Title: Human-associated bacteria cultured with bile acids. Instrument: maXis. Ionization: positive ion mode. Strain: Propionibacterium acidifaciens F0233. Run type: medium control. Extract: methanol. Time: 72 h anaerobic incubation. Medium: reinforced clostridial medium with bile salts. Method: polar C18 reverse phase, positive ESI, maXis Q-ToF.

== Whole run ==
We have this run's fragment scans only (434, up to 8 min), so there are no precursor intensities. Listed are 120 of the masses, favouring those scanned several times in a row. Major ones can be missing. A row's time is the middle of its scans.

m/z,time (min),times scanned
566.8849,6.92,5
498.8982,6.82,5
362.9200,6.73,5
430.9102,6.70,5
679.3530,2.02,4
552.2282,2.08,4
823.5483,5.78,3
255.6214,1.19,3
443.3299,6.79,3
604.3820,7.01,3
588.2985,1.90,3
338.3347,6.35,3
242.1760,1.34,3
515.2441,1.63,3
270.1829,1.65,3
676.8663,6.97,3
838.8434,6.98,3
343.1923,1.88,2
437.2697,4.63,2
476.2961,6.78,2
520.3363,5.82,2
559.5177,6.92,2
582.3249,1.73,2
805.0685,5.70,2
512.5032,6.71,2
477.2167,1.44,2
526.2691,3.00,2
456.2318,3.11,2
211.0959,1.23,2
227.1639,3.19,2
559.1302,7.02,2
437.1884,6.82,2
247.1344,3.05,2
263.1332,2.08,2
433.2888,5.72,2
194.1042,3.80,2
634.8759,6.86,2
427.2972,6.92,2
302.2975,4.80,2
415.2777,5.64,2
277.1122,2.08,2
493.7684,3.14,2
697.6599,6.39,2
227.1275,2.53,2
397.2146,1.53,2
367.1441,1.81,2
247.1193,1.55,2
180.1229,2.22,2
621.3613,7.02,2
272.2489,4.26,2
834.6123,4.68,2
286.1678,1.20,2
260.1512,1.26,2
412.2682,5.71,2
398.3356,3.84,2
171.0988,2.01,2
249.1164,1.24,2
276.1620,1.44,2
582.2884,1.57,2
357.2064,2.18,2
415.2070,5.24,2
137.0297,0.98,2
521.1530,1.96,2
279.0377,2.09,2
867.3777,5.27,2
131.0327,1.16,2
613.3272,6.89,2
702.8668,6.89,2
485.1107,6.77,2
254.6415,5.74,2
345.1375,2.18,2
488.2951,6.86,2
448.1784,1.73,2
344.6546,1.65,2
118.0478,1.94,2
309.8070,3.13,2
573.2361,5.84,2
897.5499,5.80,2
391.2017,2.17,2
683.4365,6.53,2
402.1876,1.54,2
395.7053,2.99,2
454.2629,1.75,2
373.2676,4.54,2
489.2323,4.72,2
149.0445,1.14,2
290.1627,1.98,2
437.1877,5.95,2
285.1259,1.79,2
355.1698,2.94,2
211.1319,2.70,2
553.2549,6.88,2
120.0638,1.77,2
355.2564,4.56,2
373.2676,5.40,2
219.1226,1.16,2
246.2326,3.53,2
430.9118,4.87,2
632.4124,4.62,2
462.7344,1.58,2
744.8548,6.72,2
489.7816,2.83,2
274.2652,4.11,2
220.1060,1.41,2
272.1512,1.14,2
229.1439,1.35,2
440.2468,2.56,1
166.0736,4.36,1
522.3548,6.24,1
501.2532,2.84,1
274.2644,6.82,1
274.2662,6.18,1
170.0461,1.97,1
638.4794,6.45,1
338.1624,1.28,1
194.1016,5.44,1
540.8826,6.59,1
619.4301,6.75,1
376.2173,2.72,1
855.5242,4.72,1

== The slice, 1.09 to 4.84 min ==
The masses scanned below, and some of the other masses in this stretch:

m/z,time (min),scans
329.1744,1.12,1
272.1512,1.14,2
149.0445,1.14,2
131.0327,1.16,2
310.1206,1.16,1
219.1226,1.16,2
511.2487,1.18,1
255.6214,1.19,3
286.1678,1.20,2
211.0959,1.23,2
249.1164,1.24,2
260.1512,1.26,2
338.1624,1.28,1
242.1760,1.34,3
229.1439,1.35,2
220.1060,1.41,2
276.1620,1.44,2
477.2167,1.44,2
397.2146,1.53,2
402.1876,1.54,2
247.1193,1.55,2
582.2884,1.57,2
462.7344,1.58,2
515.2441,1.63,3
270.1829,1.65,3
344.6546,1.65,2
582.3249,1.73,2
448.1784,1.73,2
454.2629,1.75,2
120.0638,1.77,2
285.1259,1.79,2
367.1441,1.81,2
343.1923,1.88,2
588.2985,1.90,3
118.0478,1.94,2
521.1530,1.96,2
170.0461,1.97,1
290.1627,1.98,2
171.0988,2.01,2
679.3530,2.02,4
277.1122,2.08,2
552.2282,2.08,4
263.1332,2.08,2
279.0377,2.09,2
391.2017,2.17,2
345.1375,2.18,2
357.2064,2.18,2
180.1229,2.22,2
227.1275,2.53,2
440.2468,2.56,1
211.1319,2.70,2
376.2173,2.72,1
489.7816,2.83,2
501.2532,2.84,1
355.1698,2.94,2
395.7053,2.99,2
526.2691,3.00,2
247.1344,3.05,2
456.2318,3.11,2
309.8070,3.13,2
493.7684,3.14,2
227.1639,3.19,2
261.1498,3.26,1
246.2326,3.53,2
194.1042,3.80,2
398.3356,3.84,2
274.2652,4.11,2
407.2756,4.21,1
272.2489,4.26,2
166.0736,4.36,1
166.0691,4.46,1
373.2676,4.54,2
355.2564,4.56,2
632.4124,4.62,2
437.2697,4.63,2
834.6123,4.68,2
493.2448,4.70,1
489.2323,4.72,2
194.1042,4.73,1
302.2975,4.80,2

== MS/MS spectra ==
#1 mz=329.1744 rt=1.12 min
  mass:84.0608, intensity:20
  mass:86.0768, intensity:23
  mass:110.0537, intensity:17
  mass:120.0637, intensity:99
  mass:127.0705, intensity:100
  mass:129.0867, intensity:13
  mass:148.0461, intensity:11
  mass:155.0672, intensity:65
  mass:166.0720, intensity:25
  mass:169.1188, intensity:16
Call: Unassigned.

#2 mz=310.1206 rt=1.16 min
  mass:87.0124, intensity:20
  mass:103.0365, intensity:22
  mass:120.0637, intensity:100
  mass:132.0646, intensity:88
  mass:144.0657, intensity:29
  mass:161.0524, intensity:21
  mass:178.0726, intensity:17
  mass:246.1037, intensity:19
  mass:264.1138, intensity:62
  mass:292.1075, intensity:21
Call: Mass differences fit CH2O2 to 264.1138, CH2O2 + H2O to 246.1037. By mass alone: 144.0657 C6H10NO3+, 132.0646 C5H10NO3+.

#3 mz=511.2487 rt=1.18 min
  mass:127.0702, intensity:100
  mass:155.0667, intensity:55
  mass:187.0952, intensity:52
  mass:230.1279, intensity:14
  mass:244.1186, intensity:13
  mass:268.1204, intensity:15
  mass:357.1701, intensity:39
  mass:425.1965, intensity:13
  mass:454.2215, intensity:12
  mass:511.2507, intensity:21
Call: C22H35N6O8+; most likely C22H34N6O8 as [M+H]+. No structure assigned. A better scan would help confirm this.
Fragment ions: 230.1279 C13H16N3O+; 511.2507 C22H35N6O8+ (precursor)
Ranked candidates for C22H34N6O8 [M+H]+: CC(NC(=O)C1CCCN1C(=O)CNC(=O)C1CC(O)CN1C(=O)C1CCCN1C(=O)CN)C(=O)O: 0.35; not listed: 0.65

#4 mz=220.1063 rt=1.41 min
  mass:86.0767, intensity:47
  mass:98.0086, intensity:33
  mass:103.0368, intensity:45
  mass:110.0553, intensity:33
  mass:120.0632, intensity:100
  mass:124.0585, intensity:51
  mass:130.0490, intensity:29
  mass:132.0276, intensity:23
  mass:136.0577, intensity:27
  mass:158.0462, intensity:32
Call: Unknown.

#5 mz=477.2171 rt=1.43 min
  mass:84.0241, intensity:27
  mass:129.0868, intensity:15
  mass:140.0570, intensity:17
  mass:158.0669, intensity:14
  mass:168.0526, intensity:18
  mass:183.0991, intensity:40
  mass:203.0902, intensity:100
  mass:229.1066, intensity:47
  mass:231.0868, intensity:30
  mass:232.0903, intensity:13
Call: C19H33N4O10+; most likely C19H32N4O10 as [M+H]+. No structure assigned. A better scan would help confirm this.
Fragment ions: 168.0526 C7H8N2O3+•; 183.0991 C8H13N3O2+•; 229.1066 C11H17O5+
Ranked candidates for C19H32N4O10 [M+H]+: CC(C)C(NC(=O)C(CCC(=O)O)NC(=O)C(CCC(=O)O)NC(=O)C(N)C(C)O)C(=O)O (in silico): 0.12; not listed: 0.88

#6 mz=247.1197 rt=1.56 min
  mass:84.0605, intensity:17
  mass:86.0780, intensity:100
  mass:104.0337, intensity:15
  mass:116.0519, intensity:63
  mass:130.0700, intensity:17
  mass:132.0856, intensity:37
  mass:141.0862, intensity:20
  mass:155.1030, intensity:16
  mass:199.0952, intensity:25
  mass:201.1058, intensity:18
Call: Unknown.

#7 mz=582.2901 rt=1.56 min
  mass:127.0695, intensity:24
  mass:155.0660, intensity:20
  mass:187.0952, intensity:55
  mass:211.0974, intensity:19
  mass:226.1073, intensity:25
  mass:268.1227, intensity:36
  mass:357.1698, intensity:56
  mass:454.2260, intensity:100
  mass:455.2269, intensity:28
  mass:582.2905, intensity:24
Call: Ion formula probably C25H40N7O9+. A better scan would help confirm this.
Fragment ions: 155.0660 C3H11N2O5+; 454.2260 C15H32N7O9+; 582.2905 C25H40N7O9+ (precursor)
Ranked candidates for C25H39N7O9 [M+H]+: CC(N)C(=O)NCC(=O)N1CCCC1C(=O)N1CC(O)CC1C(=O)NCC(=O)N1CCCC1C(=O)NC(C)C(=O)O (in silico): 0.10; not listed: 0.90

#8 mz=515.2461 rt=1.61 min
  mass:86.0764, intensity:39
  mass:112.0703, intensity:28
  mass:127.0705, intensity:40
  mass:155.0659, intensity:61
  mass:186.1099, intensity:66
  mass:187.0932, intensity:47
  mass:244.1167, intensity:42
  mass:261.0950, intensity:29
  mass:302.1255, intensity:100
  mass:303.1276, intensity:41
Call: C21H35N6O9+; most likely C21H34N6O9 as [M+H]+. No structure assigned. A better scan would help confirm this.
Fragment ions: 155.0659 C3H11N2O5+; 261.0950 C7H13N6O5+; 302.1255 C16H18N2O4+•
Ranked candidates for C21H34N6O9 [M+H]+: CC(C)C(NC(=O)C(N)CC(N)=O)C(=O)N1CCCC1C(=O)NCC(=O)NC(CCC(=O)O)C(=O)O (in silico): 0.12; not listed: 0.88

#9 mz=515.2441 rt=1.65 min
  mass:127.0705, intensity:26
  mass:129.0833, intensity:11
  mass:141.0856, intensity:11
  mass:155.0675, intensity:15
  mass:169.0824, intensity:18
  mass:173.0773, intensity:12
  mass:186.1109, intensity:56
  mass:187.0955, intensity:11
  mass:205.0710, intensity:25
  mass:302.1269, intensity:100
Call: C21H35N6O9+; most likely C21H34N6O9 as [M+H]+. No structure assigned. A better scan would help confirm this.
Fragment ions: 302.1269 C16H18N2O4+•
Ranked candidates for C21H34N6O9 [M+H]+: CC(C)C(NC(=O)C(N)CC(N)=O)C(=O)N1CCCC1C(=O)NCC(=O)NC(CCC(=O)O)C(=O)O (in silico): 0.11; not listed: 0.89

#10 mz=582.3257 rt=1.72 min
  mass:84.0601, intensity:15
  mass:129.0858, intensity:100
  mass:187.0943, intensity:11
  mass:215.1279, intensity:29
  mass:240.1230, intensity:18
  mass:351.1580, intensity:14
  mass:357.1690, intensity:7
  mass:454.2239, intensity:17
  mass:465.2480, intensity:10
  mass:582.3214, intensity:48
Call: Composition C26H44N7O8+; not identified further. A better scan would help confirm this.

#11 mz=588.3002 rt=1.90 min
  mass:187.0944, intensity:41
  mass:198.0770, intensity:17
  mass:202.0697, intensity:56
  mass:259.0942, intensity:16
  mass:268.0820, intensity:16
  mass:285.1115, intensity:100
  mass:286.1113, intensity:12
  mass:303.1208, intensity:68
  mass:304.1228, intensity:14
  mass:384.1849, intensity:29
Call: Ion formula probably C24H42N7O10+. A better scan would help confirm this.
Fragment ions: 259.0942 C11H11N6O2+; 285.1115 C17H17O4+

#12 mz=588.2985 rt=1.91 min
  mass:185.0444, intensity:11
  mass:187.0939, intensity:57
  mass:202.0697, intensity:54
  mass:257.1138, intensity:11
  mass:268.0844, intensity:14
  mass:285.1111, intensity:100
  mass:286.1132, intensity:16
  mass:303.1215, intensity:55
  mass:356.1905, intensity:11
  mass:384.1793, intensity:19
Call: Ion formula probably C24H42N7O10+. A better scan would help confirm this.
Fragment ions: 185.0444 C8H9O5+; 202.0697 C6H10N4O4+•; 285.1111 C17H17O4+

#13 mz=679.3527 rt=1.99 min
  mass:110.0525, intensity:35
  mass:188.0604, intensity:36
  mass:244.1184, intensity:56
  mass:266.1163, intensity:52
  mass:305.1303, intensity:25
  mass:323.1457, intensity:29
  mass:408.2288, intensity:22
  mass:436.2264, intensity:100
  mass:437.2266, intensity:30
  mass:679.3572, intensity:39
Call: C29H47N10O9+; most likely C29H46N10O9 as [M+H]+. No structure assigned. A better scan would help confirm this.
Ranked candidates for C29H46N10O9 [M+H]+: CC(C)CC(NC(=O)CNC(=O)C(CCC(N)=O)NC(=O)C(N)Cc1cnc[nH]1)C(=O)N1CCCC1C(=O)NC(CCC(N)=O)C(=O)O: 0.25; CC(NC(=O)C(NC(=O)C(Cc1cnc[nH]1)NC(=O)C(N)CCC(N)=O)C(C)C)C(=O)N1CCCC1C(=O)NC(CCC(N)=O)C(=O)O (in silico): 0.03; not listed: 0.72

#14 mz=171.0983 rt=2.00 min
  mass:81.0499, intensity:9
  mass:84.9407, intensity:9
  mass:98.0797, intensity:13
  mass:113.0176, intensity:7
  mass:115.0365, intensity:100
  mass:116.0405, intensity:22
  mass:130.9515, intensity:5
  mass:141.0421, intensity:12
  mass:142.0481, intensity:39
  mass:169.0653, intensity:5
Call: C7H16NaO3+; most likely C7H16O3 as [M+Na]+. No structure assigned.
Fragment ions: 115.0365 C3H8NaO3+ loss of C4H8
Ranked candidates for C7H16O3 [M+Na]+: 3-[(2-methylpropan-2-yl)oxy]propane-1,2-diol, CC(C)(C)OCC(O)CO: 0.29; 2-[(2-methylpropan-2-yl)oxy]propane-1,3-diol, CC(C)(C)OC(CO)CO: 0.06; not listed: 0.65

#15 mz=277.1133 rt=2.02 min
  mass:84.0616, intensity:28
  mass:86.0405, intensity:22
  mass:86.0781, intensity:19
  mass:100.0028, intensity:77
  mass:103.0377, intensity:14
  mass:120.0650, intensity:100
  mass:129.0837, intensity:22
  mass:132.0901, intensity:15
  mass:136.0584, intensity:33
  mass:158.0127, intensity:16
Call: By mass alone: 120.0650 C4H10NO3+, 100.0028 C3H2NO3+.

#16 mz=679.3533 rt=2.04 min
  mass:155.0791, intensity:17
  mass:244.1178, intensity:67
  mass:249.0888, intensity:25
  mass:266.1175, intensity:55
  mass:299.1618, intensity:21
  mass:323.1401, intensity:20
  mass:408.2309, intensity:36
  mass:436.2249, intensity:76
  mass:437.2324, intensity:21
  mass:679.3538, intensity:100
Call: Ion formula probably C32H48N8NaO7+.

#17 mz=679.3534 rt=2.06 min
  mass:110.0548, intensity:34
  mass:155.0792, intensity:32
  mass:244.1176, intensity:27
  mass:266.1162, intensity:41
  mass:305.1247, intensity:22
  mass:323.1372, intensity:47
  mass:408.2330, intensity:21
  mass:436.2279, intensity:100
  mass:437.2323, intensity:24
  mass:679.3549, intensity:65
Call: Ion formula probably C29H47N10O9+. A better scan would help confirm this.
Fragment ions: 244.1176 C11H18NO5+; 679.3549 C29H47N10O9+ (precursor)
Ranked candidates for C29H46N10O9 [M+H]+: CC(C)CC(NC(=O)CNC(=O)C(CCC(N)=O)NC(=O)C(N)Cc1cnc[nH]1)C(=O)N1CCCC1C(=O)NC(CCC(N)=O)C(=O)O: 0.19; CC(NC(=O)C(NC(=O)C(Cc1cnc[nH]1)NC(=O)C(N)CCC(N)=O)C(C)C)C(=O)N1CCCC1C(=O)NC(CCC(N)=O)C(=O)O (in silico): 0.05; not listed: 0.76

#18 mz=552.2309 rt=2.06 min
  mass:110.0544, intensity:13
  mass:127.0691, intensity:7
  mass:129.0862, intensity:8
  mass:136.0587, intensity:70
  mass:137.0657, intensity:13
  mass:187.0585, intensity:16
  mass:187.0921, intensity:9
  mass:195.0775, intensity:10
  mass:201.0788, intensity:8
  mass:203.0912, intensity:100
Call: C24H34N5O10+; most likely C24H33N5O10 as [M+H]+. No structure assigned. Class: Polypeptides. A better scan would help confirm this.
Fragment ions: 187.0585 C6H9N3O4+•; 195.0775 C9H11N2O3+; 203.0912 C9H15O5+
Ranked candidates for C24H33N5O10 [M+H]+: CC(NC(=O)C(N)CC(=O)O)C(=O)NC(Cc1ccc(O)cc1)C(=O)N1CCCC1C(=O)NC(CO)C(=O)O: 0.44; not listed: 0.56

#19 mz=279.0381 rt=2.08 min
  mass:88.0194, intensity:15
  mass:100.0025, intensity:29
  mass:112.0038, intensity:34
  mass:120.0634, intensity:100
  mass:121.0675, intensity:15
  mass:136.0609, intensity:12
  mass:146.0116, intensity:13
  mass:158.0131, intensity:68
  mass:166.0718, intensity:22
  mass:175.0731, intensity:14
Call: By mass alone: 112.0038 C4H2NO3+, 100.0025 C3H2NO3+.

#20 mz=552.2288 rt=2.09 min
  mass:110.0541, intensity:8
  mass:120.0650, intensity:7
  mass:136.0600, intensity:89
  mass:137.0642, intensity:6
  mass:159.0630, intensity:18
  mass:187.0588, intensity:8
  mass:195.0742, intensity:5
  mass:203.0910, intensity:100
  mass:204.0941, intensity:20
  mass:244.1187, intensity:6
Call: C24H34N5O10+; most likely C24H33N5O10 as [M+H]+. No structure assigned. A better scan would help confirm this.
Fragment ions: 120.0650 C4H10NO3+; 136.0600 C4H10NO4+; 203.0910 C9H15O5+
Ranked candidates for C24H33N5O10 [M+H]+: CC(NC(=O)C(N)CC(=O)O)C(=O)NC(Cc1ccc(O)cc1)C(=O)N1CCCC1C(=O)NC(CO)C(=O)O: 0.44; not listed: 0.56

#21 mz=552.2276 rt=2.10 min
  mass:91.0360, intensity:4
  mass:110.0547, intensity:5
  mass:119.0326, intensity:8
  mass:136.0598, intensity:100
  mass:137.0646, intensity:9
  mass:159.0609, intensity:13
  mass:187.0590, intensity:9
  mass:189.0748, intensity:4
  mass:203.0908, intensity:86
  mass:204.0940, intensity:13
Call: Ion formula probably C24H34N5O10+. A better scan would help confirm this.
Fragment ions: 136.0598 C4H10NO4+; 189.0748 C8H13O5+; 203.0908 C9H15O5+

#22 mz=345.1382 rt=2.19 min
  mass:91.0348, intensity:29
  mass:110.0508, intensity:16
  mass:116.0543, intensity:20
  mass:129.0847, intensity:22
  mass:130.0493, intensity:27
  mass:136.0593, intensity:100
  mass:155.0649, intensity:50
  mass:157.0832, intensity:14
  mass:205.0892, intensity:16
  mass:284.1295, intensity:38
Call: By mass alone: 130.0493 C5H8NO3+.

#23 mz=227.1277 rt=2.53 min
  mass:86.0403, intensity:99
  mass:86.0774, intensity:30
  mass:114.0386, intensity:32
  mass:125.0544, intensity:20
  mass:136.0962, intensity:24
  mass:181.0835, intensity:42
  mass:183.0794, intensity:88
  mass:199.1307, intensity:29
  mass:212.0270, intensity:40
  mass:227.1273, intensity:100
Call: Ion formula probably C12H19O4+. This spectrum alone may not be enough to confirm it. Much of the strong signal is not assigned to this ion.

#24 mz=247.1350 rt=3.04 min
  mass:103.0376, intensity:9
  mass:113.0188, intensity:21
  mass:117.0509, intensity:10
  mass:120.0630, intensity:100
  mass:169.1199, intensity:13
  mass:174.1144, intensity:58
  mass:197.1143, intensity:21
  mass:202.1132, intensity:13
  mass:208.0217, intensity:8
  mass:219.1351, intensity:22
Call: Mass differences fit CH3NO to 202.1132.

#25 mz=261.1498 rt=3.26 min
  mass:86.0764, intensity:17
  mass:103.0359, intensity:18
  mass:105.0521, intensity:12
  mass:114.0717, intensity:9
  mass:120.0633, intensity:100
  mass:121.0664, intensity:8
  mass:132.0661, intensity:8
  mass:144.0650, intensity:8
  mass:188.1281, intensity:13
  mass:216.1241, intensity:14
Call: No confident match or formula.

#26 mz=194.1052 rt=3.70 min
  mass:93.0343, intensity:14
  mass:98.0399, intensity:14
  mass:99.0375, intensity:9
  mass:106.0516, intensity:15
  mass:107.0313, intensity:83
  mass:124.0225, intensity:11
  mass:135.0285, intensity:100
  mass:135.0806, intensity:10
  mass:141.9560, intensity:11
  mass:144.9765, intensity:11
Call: By mass alone: 135.0806 C9H11O+.

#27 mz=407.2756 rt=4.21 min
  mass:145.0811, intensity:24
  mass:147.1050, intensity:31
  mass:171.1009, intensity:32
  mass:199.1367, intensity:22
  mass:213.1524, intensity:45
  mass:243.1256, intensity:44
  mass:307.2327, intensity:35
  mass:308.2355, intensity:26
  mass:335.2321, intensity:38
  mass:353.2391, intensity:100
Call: Not annotated.

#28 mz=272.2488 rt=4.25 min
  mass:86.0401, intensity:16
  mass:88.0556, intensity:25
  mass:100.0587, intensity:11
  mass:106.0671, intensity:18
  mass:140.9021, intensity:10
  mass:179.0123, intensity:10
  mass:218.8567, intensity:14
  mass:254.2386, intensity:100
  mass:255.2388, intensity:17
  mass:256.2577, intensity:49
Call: Mass differences fit H2O to 254.2386.

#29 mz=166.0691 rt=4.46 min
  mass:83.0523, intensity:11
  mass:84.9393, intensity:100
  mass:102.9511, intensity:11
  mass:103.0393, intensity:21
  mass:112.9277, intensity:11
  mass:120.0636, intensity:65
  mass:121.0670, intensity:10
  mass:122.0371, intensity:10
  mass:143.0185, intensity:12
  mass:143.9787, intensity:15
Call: Mass differences fit CH2O2 to 120.0636.

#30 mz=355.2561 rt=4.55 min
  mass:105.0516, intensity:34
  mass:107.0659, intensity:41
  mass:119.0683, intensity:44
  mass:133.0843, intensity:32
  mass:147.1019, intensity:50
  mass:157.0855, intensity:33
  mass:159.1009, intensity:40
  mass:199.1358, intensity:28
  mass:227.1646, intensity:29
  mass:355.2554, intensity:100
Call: By mass alone: 147.1019 C7H15O3+.

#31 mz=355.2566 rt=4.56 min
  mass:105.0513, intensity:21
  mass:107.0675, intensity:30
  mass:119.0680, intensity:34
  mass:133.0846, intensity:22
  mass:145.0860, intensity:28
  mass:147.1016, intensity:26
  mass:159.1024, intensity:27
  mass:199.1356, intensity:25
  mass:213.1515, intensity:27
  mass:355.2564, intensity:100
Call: By mass alone: 159.1024 C8H15O3+.

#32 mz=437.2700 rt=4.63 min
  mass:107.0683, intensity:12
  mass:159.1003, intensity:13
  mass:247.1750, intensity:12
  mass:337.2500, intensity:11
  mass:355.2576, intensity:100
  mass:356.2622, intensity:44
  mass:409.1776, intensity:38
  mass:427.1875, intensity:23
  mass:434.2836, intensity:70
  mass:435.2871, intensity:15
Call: Unassigned.

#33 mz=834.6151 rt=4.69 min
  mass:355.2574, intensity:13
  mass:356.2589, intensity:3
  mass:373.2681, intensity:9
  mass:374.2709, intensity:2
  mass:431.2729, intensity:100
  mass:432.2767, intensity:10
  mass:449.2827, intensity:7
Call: Ion formula probably C48H84NO10+.
Fragment ions: 431.2729 C33H35+; 449.2827 C33H37O+

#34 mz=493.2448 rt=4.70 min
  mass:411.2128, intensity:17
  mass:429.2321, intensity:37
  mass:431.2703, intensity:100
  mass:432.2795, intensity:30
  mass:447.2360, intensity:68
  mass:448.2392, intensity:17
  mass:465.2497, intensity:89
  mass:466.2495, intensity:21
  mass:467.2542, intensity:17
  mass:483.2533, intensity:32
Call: Ion formula probably C27H33N4O5+. A better scan would help confirm this.

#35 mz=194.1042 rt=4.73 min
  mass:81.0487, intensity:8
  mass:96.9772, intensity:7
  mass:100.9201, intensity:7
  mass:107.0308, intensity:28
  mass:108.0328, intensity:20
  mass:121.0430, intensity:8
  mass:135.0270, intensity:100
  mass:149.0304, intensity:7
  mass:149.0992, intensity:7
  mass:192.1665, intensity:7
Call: Not annotated.

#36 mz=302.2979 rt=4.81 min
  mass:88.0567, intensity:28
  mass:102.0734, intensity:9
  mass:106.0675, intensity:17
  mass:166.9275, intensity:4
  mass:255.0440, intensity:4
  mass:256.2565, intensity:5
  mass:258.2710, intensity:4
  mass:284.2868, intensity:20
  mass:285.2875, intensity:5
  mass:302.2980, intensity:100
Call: Mass differences fit H2O to 284.2868, C2H6O to 256.2565.

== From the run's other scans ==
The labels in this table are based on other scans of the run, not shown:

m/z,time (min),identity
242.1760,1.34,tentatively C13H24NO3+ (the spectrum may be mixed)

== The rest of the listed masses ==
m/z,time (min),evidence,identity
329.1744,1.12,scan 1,unassigned
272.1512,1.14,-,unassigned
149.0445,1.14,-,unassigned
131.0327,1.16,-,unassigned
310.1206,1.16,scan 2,unassigned
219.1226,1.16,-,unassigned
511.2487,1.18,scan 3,probably C22H34N6O8 [M+H]+
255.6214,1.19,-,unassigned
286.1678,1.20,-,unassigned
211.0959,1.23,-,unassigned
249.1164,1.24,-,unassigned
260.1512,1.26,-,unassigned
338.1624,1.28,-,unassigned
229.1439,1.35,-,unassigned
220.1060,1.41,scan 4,unassigned
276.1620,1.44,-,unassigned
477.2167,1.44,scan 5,probably C19H32N4O10 [M+H]+
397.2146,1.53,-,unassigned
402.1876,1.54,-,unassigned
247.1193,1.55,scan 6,unassigned
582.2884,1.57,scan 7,tentatively C25H40N7O9+
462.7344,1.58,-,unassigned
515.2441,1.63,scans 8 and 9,probably C21H34N6O9 [M+H]+
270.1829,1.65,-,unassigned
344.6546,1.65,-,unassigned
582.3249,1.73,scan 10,probably C26H44N7O8+
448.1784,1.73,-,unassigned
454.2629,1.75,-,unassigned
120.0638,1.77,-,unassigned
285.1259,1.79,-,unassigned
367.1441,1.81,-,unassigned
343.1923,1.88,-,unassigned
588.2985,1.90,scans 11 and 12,tentatively C24H42N7O10+
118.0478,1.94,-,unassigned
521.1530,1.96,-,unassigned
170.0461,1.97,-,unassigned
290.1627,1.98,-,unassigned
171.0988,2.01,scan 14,probably C7H16O3 [M+Na]+
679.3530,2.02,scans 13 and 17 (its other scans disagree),probably C29H46N10O9 [M+H]+
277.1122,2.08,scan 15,unassigned
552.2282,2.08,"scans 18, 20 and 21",probably C24H33N5O10 [M+H]+
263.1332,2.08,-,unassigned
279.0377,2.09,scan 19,unassigned
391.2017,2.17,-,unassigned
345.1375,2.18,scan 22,unassigned
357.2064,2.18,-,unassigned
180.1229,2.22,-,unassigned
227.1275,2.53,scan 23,tentatively C12H19O4+ (the spectrum may be mixed)
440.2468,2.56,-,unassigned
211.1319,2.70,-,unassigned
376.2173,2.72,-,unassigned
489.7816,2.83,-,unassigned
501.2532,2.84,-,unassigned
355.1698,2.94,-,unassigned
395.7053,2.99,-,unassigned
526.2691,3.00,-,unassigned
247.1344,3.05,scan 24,unassigned
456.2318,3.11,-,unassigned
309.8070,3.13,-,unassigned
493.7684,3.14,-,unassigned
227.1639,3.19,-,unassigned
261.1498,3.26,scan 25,unassigned
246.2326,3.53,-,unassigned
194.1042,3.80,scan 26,unassigned
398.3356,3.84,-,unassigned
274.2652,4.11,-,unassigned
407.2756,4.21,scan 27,unassigned
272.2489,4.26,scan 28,unassigned
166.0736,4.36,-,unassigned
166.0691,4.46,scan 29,unassigned
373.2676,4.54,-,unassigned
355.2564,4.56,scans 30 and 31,unassigned
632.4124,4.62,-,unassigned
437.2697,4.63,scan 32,unassigned
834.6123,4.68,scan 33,tentatively C48H84NO10+
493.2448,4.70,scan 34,tentatively C27H33N4O5+
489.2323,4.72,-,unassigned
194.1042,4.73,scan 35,unassigned
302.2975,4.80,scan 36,unassigned